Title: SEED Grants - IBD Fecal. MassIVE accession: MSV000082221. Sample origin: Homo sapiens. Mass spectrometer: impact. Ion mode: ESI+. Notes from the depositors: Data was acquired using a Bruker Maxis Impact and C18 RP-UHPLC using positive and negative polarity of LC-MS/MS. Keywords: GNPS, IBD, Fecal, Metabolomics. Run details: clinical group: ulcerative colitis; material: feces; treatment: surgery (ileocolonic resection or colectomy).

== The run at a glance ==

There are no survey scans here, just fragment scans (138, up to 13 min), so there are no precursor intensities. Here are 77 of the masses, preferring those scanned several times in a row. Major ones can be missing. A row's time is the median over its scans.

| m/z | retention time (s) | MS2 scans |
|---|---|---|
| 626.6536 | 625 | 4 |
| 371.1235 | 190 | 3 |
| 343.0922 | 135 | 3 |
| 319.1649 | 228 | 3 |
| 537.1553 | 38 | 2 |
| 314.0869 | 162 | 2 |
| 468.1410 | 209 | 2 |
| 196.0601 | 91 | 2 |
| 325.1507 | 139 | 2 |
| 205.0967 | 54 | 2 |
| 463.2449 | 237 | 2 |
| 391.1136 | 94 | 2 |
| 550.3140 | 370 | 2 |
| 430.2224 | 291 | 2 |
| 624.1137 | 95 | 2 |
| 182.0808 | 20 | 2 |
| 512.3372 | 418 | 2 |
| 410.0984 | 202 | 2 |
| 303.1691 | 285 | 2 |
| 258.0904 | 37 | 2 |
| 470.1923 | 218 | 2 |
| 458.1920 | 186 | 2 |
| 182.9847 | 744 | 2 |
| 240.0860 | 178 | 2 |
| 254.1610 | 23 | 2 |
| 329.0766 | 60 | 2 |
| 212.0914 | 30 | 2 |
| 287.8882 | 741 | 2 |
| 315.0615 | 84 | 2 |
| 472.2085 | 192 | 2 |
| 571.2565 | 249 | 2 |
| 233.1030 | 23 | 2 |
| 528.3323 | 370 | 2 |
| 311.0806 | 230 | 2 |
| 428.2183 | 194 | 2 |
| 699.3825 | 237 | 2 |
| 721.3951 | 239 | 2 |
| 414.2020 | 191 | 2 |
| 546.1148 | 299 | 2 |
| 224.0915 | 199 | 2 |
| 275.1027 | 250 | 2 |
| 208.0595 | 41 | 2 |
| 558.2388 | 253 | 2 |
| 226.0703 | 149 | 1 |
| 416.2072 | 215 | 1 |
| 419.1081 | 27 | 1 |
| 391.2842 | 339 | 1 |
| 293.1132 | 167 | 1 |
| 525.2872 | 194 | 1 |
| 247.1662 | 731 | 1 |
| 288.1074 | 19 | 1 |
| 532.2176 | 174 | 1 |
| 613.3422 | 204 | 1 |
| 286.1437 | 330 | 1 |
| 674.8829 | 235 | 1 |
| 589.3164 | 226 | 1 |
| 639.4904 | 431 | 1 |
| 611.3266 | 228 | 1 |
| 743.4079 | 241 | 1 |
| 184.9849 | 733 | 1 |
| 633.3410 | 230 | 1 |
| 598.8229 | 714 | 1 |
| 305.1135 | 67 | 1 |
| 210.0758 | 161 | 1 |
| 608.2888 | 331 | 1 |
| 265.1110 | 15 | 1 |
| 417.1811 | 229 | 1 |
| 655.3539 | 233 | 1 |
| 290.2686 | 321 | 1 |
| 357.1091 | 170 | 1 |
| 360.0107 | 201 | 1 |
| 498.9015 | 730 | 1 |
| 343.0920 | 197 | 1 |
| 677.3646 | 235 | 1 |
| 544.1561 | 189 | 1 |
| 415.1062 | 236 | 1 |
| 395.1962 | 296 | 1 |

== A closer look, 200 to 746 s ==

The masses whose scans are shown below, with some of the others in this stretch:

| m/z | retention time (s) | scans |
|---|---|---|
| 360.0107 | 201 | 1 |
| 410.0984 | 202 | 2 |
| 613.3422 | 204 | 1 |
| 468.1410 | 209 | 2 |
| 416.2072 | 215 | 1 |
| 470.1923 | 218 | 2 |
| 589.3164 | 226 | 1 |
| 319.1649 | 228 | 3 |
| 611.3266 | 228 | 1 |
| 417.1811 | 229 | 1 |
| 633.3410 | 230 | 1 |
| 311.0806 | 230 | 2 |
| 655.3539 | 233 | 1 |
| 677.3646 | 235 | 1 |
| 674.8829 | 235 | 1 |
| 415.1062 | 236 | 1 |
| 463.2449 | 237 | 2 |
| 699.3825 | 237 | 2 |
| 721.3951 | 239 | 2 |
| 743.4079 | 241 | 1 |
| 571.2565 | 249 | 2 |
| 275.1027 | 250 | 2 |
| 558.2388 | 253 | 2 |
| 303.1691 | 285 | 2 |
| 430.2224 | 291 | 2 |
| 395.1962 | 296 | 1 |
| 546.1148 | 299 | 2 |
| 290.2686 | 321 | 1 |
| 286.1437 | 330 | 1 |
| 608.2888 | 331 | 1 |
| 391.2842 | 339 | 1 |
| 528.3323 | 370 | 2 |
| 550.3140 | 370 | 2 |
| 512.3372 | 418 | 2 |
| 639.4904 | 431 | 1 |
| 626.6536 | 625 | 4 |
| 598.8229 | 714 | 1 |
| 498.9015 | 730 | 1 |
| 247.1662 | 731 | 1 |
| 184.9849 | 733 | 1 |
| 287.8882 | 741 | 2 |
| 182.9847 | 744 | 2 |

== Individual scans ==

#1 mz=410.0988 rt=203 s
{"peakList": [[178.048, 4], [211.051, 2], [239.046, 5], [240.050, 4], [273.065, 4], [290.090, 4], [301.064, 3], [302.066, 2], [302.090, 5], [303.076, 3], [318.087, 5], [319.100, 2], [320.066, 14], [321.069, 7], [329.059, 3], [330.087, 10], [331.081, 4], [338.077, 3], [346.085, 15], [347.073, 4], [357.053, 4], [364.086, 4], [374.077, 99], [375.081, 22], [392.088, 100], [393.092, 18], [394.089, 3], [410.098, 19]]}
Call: Ion C20H16N3O7+, likely [M+H]+ of C20H15N3O7; structure open.
Annotated peaks: m/z 410.098 precursor; m/z 392.088 C20H14N3O6+ (H2O lost); m/z 374.077 C20H12N3O5+ (2 H2O lost); m/z 330.087 C19H12N3O3+ (CH4O4 lost); m/z 320.066 C17H10N3O4+ (C3H6O3 lost); m/z 318.087 C18H12N3O3+ (C2H4O4 lost); m/z 273.065 C17H9N2O2+; m/z 239.046 C13H7N2O3+; m/z 178.048 C9H8NO3+

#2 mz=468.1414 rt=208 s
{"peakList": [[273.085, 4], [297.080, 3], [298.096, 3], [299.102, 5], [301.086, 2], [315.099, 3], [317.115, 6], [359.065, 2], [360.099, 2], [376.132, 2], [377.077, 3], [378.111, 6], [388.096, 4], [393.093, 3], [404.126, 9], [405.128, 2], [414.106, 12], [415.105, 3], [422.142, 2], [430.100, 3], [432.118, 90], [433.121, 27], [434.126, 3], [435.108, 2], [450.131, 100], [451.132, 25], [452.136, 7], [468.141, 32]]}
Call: Precursor ion composition C22H17F3N7O2+; no structure assigned.
Annotated peaks: m/z 468.141 precursor; m/z 450.131 C22H15F3N7O+ (H2O lost); m/z 432.118 C22H13F3N7+ (2 H2O lost); m/z 404.126 C20H15FN7O2+ (C2H2F2 lost); m/z 378.111 C18H13FN7O2+ (C4H4F2 lost)

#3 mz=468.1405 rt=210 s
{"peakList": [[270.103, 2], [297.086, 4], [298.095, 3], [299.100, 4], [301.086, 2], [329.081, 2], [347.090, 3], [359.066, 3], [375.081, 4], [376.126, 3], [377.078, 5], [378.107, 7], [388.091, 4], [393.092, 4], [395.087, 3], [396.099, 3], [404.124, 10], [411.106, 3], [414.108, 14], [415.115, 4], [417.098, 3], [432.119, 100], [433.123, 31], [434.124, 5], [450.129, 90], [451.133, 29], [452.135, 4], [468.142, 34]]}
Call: Mass differences fit H2O to 450.129, 2 H2O to 432.119, 3 H2O to 414.108. Formula candidates: C23H22N3O8+, score 0.79. Top candidate: [M+H]+ of C23H21N3O8. If C23H22N3O8+: fragments: 450.129 C23H20N3O7+, 432.119 C23H18N3O6+, 414.108 C23H16N3O5+, 404.124 C22H18N3O5+, 378.107 C20H16N3O5+, 377.078 C20H13N2O6+, 297.086 C16H13N2O4+.

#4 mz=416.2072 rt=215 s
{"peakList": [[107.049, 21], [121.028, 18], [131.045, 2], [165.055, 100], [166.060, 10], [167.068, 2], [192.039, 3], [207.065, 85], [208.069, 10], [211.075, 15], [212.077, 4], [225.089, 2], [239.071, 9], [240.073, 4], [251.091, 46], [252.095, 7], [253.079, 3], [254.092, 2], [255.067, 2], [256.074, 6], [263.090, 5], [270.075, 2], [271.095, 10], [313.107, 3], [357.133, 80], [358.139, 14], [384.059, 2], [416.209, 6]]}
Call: Tentative composition C23H30NO6+.
Annotated peaks: m/z 416.209 precursor; m/z 357.133 C20H21O6+ (C3H9N lost); m/z 271.095 C16H15O4+; m/z 263.090 C14H15O5+; m/z 251.091 C13H15O5+; m/z 239.071 C15H11O3+; m/z 211.075 C14H11O2+; m/z 207.065 C11H11O4+; m/z 165.055 C9H9O3+; m/z 121.028 C7H5O2+; m/z 107.049 C7H7O+

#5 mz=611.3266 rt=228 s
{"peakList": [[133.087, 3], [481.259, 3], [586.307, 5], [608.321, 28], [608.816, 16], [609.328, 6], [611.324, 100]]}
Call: Tentative composition C33H45N4O7+. What was isolated is the M+2 isotope of that ion.

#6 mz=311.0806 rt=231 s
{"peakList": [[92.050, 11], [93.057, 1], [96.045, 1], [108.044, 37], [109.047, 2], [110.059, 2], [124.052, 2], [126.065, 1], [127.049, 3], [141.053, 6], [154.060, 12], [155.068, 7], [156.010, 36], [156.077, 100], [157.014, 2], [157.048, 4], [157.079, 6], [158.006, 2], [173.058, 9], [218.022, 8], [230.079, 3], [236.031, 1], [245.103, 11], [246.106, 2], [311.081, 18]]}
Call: Likely Sulfadimethoxine, COc1cc(NS(=O)(=O)c2ccc(N)cc2)nc(OC)n1 (C12H14N4O4S, [M+H]+).
Structure candidates for C12H14N4O4S [M+H]+, most likely first: Sulfadimethoxine, COc1cc(NS(=O)(=O)c2ccc(N)cc2)nc(OC)n1 (0.79); sulphamoprine, COc1cc(OC)nc(NS(=O)(=O)c2ccc(N)cc2)n1 (0.09); Sulfadoxine, COc1ncnc(NS(=O)(=O)c2ccc(N)cc2)c1OC (0.05); other (0.07)
Annotated peaks: m/z 311.081 precursor; m/z 245.103 C12H13N4O2+ (H2O2S lost); m/z 218.022 C6H8N3O4S+ from *S(=O)(=O)Nc1cc(OC)nc(OC)n1; m/z 156.077 C6H10N3O2+ from *Nc1cc(OC)nc(OC)n1; m/z 156.010 C6H6NO2S+ from *S(=O)(=O)c1ccc(N)cc1; m/z 154.060 C6H8N3O2+ from *Nc1cc(OC)nc(OC)n1; m/z 141.053 C7H9O3+; m/z 108.044 C6H6NO+; m/z 92.050 C6H6N+ from *c1ccc(N)cc1

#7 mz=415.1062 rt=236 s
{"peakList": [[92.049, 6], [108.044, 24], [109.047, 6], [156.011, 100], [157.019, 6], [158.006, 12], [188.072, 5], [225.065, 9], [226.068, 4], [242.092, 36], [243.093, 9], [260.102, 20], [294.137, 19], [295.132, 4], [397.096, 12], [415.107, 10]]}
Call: Mass differences fit H2O to 397.096. Formula candidates: C19H19N4O5S+, score 0.34.

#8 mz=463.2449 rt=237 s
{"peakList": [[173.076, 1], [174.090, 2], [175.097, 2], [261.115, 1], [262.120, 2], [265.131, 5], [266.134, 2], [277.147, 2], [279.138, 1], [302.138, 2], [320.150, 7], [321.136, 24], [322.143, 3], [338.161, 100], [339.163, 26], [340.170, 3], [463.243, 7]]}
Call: Tentative composition C27H36NaO5+. This ion alone may not settle the call. Much of the strong signal is not assigned to this ion.

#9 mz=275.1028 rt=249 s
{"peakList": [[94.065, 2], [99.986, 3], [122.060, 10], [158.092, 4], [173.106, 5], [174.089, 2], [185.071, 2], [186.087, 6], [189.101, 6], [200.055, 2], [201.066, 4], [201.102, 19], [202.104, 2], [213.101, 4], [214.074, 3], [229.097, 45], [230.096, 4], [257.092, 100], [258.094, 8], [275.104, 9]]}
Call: Ion C14H15N2O4+, likely [M+H]+ of C14H14N2O4; structure open. Likely class: Pyridines and derivatives.
Annotated peaks: m/z 275.104 precursor; m/z 257.092 C14H13N2O3+ (H2O lost); m/z 229.097 C13H13N2O2+ (CH2O2 lost); m/z 201.102 C12H13N2O+ (C2H2O3 lost); m/z 201.066 C11H9N2O2+ (C3H6O2 lost); m/z 189.101 C11H13N2O+ (C3H2O3 lost); m/z 173.106 C11H13N2+; m/z 122.060 C7H8NO+

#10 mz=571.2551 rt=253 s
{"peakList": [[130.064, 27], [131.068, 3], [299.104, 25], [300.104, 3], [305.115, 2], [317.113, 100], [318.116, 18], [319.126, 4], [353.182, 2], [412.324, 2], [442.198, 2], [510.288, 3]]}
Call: Ion C32H35N4O6+, likely [M+H]+ of C32H34N4O6; structure open.
Annotated peaks: m/z 317.113 C16H17N2O5+; m/z 130.064 C9H8N+

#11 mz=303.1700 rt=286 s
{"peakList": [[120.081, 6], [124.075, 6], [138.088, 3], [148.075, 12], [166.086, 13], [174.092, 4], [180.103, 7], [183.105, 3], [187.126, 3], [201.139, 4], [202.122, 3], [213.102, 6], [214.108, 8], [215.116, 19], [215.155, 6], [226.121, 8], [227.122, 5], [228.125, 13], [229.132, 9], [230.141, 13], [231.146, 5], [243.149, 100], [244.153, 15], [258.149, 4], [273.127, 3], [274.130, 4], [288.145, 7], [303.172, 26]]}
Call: Tentatively CCC1=C(C)C(=O)NC1=Cc1[nH]c(C)c(CCC(=O)O)c1C or a related isomer (C17H22N2O3, [M+H]+). Likely class: Tetrapyrroles and derivatives.
Structure candidates for C17H22N2O3 [M+H]+, most likely first: CCC1=C(C)C(=O)NC1=Cc1[nH]c(C)c(CCC(=O)O)c1C (0.20); CCC1=C(CC)C(=Cc2[nH]cc(CCC(=O)O)c2C)NC1=O (0.04); CCC1=C(C)C(=O)NC1=Cc1cc(C)c(CCCC(=O)O)[nH]1 (0.03); other (0.73)
Annotated peaks: m/z 303.172 precursor; m/z 243.149 C15H19N2O+ (C2H4O2 lost); m/z 229.132 C14H17N2O+ (C3H6O2 lost); m/z 226.121 C15H16NO+ (C2H7NO2 lost); m/z 215.155 C14H19N2+ (C3H4O3 lost); m/z 215.116 C13H15N2O+ (C4H8O2 lost); m/z 213.102 C13H13N2O+ (C4H10O2 lost); m/z 174.092 C11H12NO+; m/z 166.086 C9H12NO2+; m/z 148.075 C9H10NO+; m/z 124.075 C7H10NO+; m/z 120.081 C8H10N+

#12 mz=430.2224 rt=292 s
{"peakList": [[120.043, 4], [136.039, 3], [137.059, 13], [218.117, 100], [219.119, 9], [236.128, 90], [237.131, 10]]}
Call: Formula candidates: C21H36NO6S+, score 0.18.

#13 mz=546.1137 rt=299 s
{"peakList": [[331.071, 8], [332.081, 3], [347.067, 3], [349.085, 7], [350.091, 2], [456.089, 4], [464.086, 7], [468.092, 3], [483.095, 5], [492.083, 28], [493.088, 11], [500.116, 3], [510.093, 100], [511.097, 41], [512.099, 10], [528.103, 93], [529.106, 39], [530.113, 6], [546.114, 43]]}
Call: Ion formula C27H20N3O10+; adduct and structure open.
Annotated peaks: m/z 546.114 precursor; m/z 528.103 C27H18N3O9+ (H2O lost); m/z 510.093 C27H16N3O8+ (2 H2O lost); m/z 492.083 C27H14N3O7+ (3 H2O lost); m/z 464.086 C26H14N3O6+; m/z 331.071 C19H11N2O4+

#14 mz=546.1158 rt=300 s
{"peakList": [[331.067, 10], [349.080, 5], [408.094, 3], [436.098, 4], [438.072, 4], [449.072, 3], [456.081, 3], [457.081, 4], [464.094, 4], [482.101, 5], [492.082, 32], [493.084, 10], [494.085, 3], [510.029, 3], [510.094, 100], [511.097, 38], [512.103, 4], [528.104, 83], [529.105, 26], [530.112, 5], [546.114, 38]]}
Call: Ion C27H20N3O10+, likely [M+H]+ of C27H19N3O10; structure open.
Structure candidates for C27H19N3O10 [M+H]+, most likely first: O=C(O)c1cc(N=C2C=C(Nc3ccc(O)c(C(=O)O)c3)C(=Nc3ccc(O)c(C(=O)O)c3)C=C2O)ccc1O (0.17); other (0.83)
Annotated peaks: m/z 546.114 precursor; m/z 528.104 C27H18N3O9+ (H2O lost); m/z 510.094 C27H16N3O8+ (2 H2O lost); m/z 492.082 C27H14N3O7+ (3 H2O lost); m/z 482.101 C26H16N3O7+ (CH2O2 + H2O lost); m/z 464.094 C24H18NO9+ (C3H2N2O lost); m/z 349.080 C19H13N2O5+

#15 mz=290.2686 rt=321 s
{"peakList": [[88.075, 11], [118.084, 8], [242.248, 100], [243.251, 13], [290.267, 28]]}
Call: Ion C16H36NO3+, likely [M+H]+ of C16H35NO3; structure open. Likely class: Organonitrogen compounds.
Structure candidates for C16H35NO3 [M+H]+, most likely first: N,N-bis(2-hydroxyethyl)dodecan-1-amine oxide, CCCCCCCCCCCC[N+]([O-])(CCO)CCO (0.46); other (0.54)
Annotated peaks: m/z 290.267 precursor; m/z 242.248 C15H32NO+ (CH4O2 lost); m/z 88.075 C4H10NO+

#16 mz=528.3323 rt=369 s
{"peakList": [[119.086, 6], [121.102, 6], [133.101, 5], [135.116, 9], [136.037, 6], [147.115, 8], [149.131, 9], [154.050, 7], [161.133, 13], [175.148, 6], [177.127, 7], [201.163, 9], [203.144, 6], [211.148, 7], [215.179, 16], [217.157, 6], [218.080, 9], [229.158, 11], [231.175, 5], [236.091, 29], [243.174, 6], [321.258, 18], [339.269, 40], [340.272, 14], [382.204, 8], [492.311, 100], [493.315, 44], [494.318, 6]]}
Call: Ion C31H46NO6+, likely [M+H]+ of C31H45NO6; structure open. Likely class: Steroids and steroid derivatives.
Structure candidates for C31H45NO6 [M+H]+, most likely first: CC(CCC(=O)Nc1ccc(O)c(C(=O)O)c1)C1CCC2C3CCC4CC(O)CCC4(C)C3CC(O)C12C (in silico) (0.18); CC(CCC(=O)Nc1ccc(O)c(C(=O)O)c1)C1CCC2C3C(O)CC4CC(O)CCC4(C)C3CCC12C (0.06); other (0.76)
Annotated peaks: m/z 492.311 C31H42NO4+ (2 H2O lost); m/z 382.204 C23H28NO4+; m/z 339.269 C24H35O+; m/z 321.258 C24H33+; m/z 243.174 C17H23O+; m/z 236.091 C12H14NO4+; m/z 231.175 C16H23O+; m/z 229.158 C16H21O+; m/z 218.080 C12H12NO3+; m/z 217.157 C15H21O+; m/z 215.179 C16H23+; m/z 211.148 C16H19+; m/z 203.144 C14H19O+; m/z 201.163 C15H21+; m/z 177.127 C12H17O+; m/z 175.148 C13H19+; m/z 161.133 C12H17+; m/z 154.050 C7H8NO3+; m/z 149.131 C11H17+; m/z 135.116 C10H15+; m/z 133.101 C10H13+; m/z 121.102 C9H13+; m/z 119.086 C9H11+

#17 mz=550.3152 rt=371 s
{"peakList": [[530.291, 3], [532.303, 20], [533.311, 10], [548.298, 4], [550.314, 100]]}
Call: Comes out with scan 16, and the two masses fit one molecule, C31H45NO6, as [M+H]+ there and [M+Na]+ here. The ion is then C31H45NNaO6+.
Structure candidates for C31H45NO6 [M+Na]+, most likely first: CC(CCC(=O)Nc1ccc(O)c(C(=O)O)c1)C1CCC2C3CCC4CC(O)CCC4(C)C3CC(O)C12C (in silico) (0.14); CC(CCC(=O)Nc1ccc(O)c(C(=O)O)c1)C1CCC2C3C(O)CC4CC(O)CCC4(C)C3CCC12C (0.10); other (0.76)
Annotated peaks: m/z 550.314 precursor; m/z 532.303 C31H43NNaO5+ (H2O lost)

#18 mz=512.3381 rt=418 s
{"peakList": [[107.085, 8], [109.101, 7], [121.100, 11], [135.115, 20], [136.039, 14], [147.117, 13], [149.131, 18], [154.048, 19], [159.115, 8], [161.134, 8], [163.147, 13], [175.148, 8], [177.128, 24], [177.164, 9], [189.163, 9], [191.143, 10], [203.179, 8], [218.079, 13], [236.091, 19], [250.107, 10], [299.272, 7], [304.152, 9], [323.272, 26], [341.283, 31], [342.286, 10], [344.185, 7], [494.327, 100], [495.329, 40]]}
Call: Ion formula C31H46NO5+; adduct and structure open. Likely class: Steroids and steroid derivatives.
Annotated peaks: m/z 494.327 C31H44NO4+ (H2O lost); m/z 344.185 C20H26NO4+; m/z 341.283 C24H37O+; m/z 323.272 C24H35+; m/z 304.152 C17H22NO4+; m/z 299.272 C22H35+; m/z 250.107 C13H16NO4+; m/z 236.091 C12H14NO4+; m/z 218.079 C12H12NO3+; m/z 203.179 C15H23+; m/z 191.143 C13H19O+; m/z 189.163 C14H21+; m/z 177.164 C13H21+; m/z 177.128 C12H17O+; m/z 175.148 C13H19+; m/z 163.147 C12H19+; m/z 159.115 C12H15+; m/z 154.048 C7H8NO3+; m/z 147.117 C11H15+; m/z 136.039 C7H6NO2+; m/z 135.115 C10H15+; m/z 121.100 C9H13+; m/z 109.101 C8H13+; m/z 107.085 C8H11+

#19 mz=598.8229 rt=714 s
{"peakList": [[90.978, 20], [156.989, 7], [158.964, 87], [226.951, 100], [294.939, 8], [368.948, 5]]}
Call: Likely inorganic or metal-containing ion.

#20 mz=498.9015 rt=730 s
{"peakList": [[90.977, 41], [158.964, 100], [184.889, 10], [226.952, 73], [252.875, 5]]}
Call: Likely salt cluster ion.

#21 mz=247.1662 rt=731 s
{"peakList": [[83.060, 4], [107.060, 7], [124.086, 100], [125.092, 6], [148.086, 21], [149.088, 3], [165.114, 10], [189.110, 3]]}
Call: Tentative composition C12H19N6+.
Annotated peaks: m/z 165.114 C8H13N4+ (C4H6N2 lost); m/z 148.086 C8H10N3+ (C4H9N3 lost); m/z 124.086 C6H10N3+; m/z 107.060 C6H7N2+

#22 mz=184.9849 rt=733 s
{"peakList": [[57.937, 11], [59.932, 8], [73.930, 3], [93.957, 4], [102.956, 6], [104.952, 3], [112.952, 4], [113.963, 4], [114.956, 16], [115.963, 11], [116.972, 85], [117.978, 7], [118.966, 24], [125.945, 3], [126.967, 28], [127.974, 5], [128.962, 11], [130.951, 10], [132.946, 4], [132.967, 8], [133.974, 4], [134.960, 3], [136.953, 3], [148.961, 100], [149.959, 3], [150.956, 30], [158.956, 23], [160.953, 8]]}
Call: Likely inorganic or metal-containing ion.

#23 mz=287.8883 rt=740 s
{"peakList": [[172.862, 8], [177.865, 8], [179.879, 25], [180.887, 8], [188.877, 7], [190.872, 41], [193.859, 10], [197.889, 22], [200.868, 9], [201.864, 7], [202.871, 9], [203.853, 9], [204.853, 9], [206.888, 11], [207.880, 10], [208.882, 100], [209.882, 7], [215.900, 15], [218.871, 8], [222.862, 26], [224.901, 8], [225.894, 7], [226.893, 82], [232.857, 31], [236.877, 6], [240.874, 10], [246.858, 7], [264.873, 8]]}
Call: Likely inorganic or metal-containing ion.

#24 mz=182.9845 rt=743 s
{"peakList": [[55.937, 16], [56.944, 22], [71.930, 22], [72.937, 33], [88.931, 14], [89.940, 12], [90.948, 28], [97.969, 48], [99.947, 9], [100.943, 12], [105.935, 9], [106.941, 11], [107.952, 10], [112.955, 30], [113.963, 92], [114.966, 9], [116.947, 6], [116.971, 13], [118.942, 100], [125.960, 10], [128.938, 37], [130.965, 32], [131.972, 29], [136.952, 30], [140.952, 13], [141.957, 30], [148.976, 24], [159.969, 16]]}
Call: Likely inorganic or metal-containing ion.

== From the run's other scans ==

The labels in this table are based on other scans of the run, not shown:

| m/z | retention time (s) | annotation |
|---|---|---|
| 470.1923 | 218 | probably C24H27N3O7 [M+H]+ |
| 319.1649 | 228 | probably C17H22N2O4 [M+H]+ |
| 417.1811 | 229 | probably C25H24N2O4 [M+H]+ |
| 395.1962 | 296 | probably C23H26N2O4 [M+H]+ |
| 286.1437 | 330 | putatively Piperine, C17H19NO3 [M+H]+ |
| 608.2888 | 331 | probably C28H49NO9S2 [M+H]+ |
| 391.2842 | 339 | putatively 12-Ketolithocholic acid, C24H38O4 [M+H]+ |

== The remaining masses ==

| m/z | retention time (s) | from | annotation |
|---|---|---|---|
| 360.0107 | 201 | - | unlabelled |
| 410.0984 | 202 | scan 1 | probably C20H15N3O7 [M+H]+ |
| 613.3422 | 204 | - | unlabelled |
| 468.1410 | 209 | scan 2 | C22H17F3N7O2+ |
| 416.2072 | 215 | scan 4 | tentatively C23H30NO6+ |
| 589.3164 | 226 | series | likely an ethoxylated polymer, one of a series 44.026 Da apart in neutral mass |
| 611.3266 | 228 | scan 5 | perhaps an isotope peak of C33H45N4O7+, in a PEG-type series, so probably a contaminant |
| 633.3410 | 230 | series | likely an ethoxylated polymer, one of a series 44.026 Da apart in neutral mass |
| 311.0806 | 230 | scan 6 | likely Sulfadimethoxine, C12H14N4O4S [M+H]+, often an added standard |
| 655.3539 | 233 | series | likely an ethoxylated polymer, one of a series 44.026 Da apart in neutral mass |
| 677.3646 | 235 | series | likely an ethoxylated polymer, one of a series 44.026 Da apart in neutral mass |
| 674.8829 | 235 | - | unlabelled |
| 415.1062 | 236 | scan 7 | unlabelled |
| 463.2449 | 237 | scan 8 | tentatively C27H36NaO5+ (the spectrum may be mixed) |
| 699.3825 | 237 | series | likely an ethoxylated polymer, one of a series 44.026 Da apart in neutral mass |
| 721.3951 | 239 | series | likely an ethoxylated polymer, one of a series 44.026 Da apart in neutral mass |
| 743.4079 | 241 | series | likely an ethoxylated polymer, one of a series 44.026 Da apart in neutral mass |
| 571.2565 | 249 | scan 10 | probably C32H34N4O6 [M+H]+ |
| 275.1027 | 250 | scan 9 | probably C14H14N2O4 [M+H]+ |
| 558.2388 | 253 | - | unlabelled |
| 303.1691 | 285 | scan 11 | tentatively CCC1=C(C)C(=O)NC1=Cc1[nH]c(C)c(CCC(=O)O)c1C or an isomer, C17H22N2O3 [M+H]+ |
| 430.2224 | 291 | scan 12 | unlabelled |
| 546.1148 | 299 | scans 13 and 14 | probably C27H19N3O10 [M+H]+ |
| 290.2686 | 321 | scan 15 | probably C16H35NO3 [M+H]+ |
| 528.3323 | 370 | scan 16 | probably C31H45NO6 [M+H]+ |
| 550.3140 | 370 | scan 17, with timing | probably [M+Na]+ of the molecule that gives 528.3323 (C31H45NO6) |
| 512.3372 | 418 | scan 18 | C31H46NO5+ |
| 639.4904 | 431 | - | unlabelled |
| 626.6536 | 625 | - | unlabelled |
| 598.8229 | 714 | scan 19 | probably an inorganic or metal-containing ion |
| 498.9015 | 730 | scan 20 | probably a salt cluster ion |
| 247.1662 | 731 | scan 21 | tentatively C12H19N6+ |
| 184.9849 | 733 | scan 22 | probably an inorganic or metal-containing ion |
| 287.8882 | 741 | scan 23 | probably an inorganic or metal-containing ion |
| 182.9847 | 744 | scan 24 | probably an inorganic or metal-containing ion |

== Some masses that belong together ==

- At 370 s, 2 masses probably come from one molecule, C31H45NO6: 528.3323 [M+H]+ and 550.3140 [M+Na]+.